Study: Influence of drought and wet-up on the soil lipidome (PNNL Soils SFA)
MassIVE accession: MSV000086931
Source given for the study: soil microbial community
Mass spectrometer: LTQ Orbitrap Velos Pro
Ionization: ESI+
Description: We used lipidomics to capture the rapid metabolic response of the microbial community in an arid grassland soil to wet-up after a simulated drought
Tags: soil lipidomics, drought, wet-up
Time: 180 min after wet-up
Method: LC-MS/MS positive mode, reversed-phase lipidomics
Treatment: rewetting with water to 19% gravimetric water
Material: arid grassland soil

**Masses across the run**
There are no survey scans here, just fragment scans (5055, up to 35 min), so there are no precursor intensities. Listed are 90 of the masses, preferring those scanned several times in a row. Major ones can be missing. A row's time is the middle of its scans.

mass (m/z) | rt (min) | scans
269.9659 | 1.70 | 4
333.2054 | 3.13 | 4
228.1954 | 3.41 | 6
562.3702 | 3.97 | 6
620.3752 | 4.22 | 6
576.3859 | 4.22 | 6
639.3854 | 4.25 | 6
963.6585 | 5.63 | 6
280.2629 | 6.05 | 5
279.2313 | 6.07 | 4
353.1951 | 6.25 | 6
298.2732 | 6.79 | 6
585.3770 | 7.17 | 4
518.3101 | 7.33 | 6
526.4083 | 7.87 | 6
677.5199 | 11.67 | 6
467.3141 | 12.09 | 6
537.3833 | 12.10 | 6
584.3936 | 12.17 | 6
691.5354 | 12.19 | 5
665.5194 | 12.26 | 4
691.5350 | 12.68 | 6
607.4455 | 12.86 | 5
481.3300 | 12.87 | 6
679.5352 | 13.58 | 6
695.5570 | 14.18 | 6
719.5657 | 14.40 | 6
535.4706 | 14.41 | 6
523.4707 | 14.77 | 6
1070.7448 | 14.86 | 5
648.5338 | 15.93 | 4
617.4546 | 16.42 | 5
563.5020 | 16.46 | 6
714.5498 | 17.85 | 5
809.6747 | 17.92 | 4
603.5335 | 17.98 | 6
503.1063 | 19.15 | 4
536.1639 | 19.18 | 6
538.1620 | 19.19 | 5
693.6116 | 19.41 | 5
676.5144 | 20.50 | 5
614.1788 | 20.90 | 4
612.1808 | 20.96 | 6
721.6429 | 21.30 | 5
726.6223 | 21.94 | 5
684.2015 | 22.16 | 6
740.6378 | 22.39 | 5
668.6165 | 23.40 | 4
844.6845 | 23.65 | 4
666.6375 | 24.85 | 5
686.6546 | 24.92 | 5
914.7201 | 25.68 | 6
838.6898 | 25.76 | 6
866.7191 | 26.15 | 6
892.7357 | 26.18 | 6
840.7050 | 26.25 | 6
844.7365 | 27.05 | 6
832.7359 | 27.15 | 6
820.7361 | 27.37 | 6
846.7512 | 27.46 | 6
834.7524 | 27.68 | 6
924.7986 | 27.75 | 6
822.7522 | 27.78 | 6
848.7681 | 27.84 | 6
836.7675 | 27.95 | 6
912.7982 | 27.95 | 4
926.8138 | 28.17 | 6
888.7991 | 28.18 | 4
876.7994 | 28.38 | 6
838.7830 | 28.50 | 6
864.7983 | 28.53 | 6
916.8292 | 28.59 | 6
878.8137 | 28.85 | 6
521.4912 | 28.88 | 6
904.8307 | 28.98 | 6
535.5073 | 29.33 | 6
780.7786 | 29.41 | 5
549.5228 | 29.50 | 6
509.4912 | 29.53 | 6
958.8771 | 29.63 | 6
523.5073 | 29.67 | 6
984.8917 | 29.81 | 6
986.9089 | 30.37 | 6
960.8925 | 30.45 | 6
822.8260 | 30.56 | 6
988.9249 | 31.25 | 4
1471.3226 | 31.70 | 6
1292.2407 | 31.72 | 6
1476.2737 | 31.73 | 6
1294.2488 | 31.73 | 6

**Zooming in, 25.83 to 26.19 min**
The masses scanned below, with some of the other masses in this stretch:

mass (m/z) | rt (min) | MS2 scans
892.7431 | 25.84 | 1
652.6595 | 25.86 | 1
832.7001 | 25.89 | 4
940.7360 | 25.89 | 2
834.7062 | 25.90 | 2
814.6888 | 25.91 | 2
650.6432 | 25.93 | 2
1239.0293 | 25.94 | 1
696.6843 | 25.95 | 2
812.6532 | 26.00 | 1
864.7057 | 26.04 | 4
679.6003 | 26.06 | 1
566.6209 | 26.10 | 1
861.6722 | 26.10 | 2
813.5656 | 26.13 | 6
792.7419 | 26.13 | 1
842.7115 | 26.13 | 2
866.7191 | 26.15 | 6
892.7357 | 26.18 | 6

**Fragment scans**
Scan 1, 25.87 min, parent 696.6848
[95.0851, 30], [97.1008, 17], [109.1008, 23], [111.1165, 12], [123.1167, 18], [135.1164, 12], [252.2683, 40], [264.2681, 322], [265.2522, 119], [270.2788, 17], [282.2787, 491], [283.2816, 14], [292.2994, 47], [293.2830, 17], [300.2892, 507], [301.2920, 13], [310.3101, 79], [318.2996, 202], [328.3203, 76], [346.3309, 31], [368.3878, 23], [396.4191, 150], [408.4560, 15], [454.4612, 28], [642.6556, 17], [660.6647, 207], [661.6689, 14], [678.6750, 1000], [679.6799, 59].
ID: Tentatively the lipid Cer 44:0;O3 (C44H89NO4, [M+H]+).
Assigned peaks: 264.2681 C18H34N+; 265.2522 C18H33O+; 282.2787 C18H36NO+; 292.2994 C20H38N+; 300.2892 C18H38NO2+; 310.3101 C20H40NO+; 318.2996 C18H40NO3+; 328.3203 C20H42NO2+; 396.4191 C26H54NO+; 660.6647 C44H86NO2+; 678.6750 C44H88NO3+

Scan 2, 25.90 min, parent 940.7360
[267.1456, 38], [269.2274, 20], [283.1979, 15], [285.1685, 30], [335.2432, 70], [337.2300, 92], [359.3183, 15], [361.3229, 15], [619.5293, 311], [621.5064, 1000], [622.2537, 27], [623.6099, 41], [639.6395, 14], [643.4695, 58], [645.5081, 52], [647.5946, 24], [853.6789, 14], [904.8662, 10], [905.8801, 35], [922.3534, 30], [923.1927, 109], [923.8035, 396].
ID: Best ion formula, uncertain: C61H98NO6+.
Assigned peaks: 335.2432 C17H35O6+; 619.5293 C39H71O5+; 621.5064 C38H69O6+; 623.6099 C44H79O+; 643.4695 C43H63O4+; 645.5081 C40H69O6+

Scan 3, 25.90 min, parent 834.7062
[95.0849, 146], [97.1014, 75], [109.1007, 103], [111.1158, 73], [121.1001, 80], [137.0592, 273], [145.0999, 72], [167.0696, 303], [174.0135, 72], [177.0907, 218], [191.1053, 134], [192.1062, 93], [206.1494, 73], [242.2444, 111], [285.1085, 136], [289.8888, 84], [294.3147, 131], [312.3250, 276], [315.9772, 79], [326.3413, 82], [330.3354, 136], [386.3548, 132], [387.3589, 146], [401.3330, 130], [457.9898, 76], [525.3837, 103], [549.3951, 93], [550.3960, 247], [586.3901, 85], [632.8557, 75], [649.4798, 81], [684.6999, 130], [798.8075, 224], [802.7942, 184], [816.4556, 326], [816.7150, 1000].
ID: Low-mass fragments fit 109.1007 C8H13+, 97.1014 C7H13+, 95.0849 C7H11+.

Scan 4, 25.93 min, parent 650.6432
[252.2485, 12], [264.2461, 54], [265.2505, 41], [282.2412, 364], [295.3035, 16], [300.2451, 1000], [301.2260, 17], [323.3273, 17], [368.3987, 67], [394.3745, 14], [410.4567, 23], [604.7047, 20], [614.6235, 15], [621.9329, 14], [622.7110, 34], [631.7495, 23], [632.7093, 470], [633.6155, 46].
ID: Best ion formula, uncertain: C42H84NO3+.

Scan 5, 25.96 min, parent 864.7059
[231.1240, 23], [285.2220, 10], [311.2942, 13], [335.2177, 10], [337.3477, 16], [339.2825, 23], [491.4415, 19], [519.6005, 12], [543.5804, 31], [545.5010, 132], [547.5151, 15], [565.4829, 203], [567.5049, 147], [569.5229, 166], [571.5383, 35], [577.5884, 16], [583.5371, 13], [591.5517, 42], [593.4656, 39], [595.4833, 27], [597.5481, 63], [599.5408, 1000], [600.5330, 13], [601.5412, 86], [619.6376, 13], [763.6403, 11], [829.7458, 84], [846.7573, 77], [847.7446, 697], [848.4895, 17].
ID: Best ion formula, uncertain: C55H94NO6+. Likely class: Glycerolipids.
Assigned peaks: 565.4829 C35H65O5+; 599.5408 C43H69N+•

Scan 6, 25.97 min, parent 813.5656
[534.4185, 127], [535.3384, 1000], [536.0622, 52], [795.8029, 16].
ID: Best ion formula, uncertain: C53H73N4O3+. A better scan would help confirm this.

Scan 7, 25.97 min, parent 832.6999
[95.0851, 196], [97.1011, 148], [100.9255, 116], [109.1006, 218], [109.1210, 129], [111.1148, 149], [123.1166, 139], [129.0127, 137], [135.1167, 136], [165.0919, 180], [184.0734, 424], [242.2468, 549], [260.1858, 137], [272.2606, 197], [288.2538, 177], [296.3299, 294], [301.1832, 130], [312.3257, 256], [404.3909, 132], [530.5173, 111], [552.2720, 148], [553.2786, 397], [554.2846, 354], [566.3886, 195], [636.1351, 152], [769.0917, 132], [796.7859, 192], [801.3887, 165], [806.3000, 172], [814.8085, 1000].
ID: Low-mass fragments fit 135.1167 C10H15+, 123.1166 C9H15+, 109.1006 C8H13+, 97.1011 C7H13+, 95.0851 C7H11+.

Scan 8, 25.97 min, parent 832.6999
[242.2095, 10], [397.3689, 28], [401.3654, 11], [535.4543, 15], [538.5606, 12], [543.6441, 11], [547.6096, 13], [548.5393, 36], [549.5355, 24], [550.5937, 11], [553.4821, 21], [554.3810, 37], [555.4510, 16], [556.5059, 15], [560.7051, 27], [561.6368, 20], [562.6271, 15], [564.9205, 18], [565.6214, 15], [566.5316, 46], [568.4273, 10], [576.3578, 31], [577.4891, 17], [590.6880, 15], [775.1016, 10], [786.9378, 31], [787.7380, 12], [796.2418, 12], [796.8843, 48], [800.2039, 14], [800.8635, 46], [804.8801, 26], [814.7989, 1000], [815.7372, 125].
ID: Best ion formula, uncertain: C51H94NO7+. This ion alone may not settle the call.

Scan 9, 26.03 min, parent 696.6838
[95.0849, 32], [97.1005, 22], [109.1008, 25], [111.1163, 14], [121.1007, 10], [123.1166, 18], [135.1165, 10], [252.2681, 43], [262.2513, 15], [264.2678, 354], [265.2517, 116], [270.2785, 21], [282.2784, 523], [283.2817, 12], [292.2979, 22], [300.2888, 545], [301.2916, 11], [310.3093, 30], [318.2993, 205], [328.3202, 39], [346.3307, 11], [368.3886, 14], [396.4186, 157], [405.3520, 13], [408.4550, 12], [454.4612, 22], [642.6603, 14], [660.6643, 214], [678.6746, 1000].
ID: Tentatively the lipid Cer 44:0;O3 (C44H89NO4, [M+H]+).
Assigned peaks: 252.2681 C17H34N+; 264.2678 C18H34N+; 265.2517 C18H33O+; 282.2784 C18H36NO+; 300.2888 C18H38NO2+; 318.2993 C18H40NO3+; 396.4186 C26H54NO+; 660.6643 C44H86NO2+; 678.6746 C44H88NO3+

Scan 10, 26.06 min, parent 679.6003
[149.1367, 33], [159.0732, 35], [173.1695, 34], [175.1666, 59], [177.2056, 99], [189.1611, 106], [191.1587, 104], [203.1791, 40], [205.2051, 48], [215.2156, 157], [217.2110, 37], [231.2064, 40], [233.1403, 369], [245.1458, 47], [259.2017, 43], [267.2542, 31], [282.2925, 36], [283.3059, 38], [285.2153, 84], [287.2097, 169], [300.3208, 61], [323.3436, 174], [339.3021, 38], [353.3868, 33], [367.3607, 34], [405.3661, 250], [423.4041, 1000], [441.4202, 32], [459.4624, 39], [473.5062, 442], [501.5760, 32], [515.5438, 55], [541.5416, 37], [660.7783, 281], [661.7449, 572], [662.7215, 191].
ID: Best ion formula, uncertain: C46H79O3+. A better scan would help confirm this.

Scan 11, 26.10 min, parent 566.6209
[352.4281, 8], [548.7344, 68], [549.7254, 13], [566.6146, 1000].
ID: Likely inorganic or metal-containing ion.

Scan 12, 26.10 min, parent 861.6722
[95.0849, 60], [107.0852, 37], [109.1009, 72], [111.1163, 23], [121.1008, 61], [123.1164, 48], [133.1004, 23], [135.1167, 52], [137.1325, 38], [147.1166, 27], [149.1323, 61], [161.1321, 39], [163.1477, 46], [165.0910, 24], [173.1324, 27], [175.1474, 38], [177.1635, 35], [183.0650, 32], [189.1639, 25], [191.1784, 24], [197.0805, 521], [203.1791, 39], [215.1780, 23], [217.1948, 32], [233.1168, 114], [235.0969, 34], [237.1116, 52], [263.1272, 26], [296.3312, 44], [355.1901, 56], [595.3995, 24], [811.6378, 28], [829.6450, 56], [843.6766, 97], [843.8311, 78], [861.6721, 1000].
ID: Neutral losses: CH4O to 829.6450. Low-mass fragments fit 173.1324 C13H17+, 163.1477 C12H19+, 161.1321 C12H17+, 149.1323 C11H17+, 147.1166 C11H15+, 137.1325 C10H17+, 135.1167 C10H15+, 123.1164 C9H15+, 121.1008 C9H13+, 109.1009 C8H13+, 107.0852 C8H11+, 95.0849 C7H11+.

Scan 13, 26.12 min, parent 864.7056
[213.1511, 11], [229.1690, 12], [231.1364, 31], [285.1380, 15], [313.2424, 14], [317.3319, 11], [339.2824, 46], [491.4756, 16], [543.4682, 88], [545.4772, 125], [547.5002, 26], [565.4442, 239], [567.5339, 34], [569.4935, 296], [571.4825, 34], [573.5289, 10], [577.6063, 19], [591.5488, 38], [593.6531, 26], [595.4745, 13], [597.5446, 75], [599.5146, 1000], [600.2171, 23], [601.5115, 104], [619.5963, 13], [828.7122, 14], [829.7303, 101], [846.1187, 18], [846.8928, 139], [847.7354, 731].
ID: Best ion formula, uncertain: C55H94NO6+.

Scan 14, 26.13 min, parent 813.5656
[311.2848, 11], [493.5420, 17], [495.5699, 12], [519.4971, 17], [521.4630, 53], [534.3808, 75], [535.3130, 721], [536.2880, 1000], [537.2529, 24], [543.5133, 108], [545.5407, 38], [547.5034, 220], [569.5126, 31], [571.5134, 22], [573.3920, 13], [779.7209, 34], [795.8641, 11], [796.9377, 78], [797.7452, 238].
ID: Best ion formula, uncertain: C53H73N4O3+. A better scan would help confirm this.

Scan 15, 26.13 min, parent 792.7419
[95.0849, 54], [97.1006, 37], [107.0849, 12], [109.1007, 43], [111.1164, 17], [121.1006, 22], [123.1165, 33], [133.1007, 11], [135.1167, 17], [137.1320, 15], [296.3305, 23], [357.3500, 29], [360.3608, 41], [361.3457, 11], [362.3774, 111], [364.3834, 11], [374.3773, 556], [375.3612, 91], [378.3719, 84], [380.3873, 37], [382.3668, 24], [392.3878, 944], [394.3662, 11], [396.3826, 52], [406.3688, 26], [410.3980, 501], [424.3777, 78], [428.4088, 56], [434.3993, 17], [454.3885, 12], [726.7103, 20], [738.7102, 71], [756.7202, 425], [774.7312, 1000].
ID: Tentatively the lipid Cer 50:2;O4 (C50H97NO5, [M+H]+).
Assigned peaks: 95.0849 C7H11+; 109.1007 C8H13+; 360.3608 C25H46N+; 362.3774 C25H48N+; 374.3773 C26H48N+; 375.3612 C26H47O+; 378.3719 C25H48NO+; 392.3878 C26H50NO+; 396.3826 C25H50NO2+; 410.3980 C26H52NO2+; 424.3777 C26H50NO3+; 428.4088 C26H54NO3+; 738.7102 C50H92NO2+; 756.7202 C50H94NO3+; 774.7312 C50H96NO4+

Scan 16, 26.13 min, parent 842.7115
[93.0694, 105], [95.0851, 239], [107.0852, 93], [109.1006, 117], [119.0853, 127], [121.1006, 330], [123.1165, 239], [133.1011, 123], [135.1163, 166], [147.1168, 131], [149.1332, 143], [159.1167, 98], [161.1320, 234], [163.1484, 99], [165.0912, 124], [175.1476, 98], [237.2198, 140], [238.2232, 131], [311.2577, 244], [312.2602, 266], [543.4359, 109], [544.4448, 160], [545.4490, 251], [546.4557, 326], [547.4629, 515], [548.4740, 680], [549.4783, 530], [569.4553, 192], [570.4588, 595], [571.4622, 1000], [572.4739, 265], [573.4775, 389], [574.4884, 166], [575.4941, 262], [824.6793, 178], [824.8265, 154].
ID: Best ion formula, uncertain: C53H94NO6+. What was isolated is the M+2 isotope of that ion.

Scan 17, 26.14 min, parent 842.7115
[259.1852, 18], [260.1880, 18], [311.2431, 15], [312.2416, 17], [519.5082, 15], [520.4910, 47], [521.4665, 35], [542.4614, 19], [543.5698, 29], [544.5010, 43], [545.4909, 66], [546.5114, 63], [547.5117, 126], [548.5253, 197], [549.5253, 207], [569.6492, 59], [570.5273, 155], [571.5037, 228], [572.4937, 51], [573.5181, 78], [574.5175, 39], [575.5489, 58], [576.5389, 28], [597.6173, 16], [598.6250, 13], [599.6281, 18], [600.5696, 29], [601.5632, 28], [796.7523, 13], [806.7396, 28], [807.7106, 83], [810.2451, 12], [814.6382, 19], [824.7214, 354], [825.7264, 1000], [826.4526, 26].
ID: The ion is C53H94NO6+. What was isolated is the M+2 isotope of that ion.

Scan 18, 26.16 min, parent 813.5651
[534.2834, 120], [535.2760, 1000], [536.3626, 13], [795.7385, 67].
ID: Best ion formula, uncertain: C53H73N4O3+. A better scan would help confirm this. Much of the strong signal is not assigned to this ion.

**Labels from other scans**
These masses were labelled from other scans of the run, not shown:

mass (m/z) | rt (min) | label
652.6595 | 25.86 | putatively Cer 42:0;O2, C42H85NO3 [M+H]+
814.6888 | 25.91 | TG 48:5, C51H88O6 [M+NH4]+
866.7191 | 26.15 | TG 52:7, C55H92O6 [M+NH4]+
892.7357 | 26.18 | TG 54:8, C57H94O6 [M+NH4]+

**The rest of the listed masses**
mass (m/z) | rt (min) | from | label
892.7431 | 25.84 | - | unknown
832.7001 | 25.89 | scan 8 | tentatively C51H94NO7+
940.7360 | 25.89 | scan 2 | tentatively C61H98NO6+
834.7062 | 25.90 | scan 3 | unknown
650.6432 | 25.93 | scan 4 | tentatively C42H84NO3+
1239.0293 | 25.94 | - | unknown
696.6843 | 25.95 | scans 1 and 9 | tentatively Cer 44:0;O3, C44H89NO4 [M+H]+
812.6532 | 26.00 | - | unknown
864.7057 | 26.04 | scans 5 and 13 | tentatively C55H94NO6+
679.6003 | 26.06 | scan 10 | tentatively C46H79O3+
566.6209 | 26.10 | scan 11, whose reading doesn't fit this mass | unknown
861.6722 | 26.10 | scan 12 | unknown
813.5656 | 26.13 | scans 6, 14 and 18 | tentatively C53H73N4O3+
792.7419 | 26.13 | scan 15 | tentatively Cer 50:2;O4, C50H97NO5 [M+H]+
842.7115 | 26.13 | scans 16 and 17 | perhaps an isotope peak of C53H94NO6+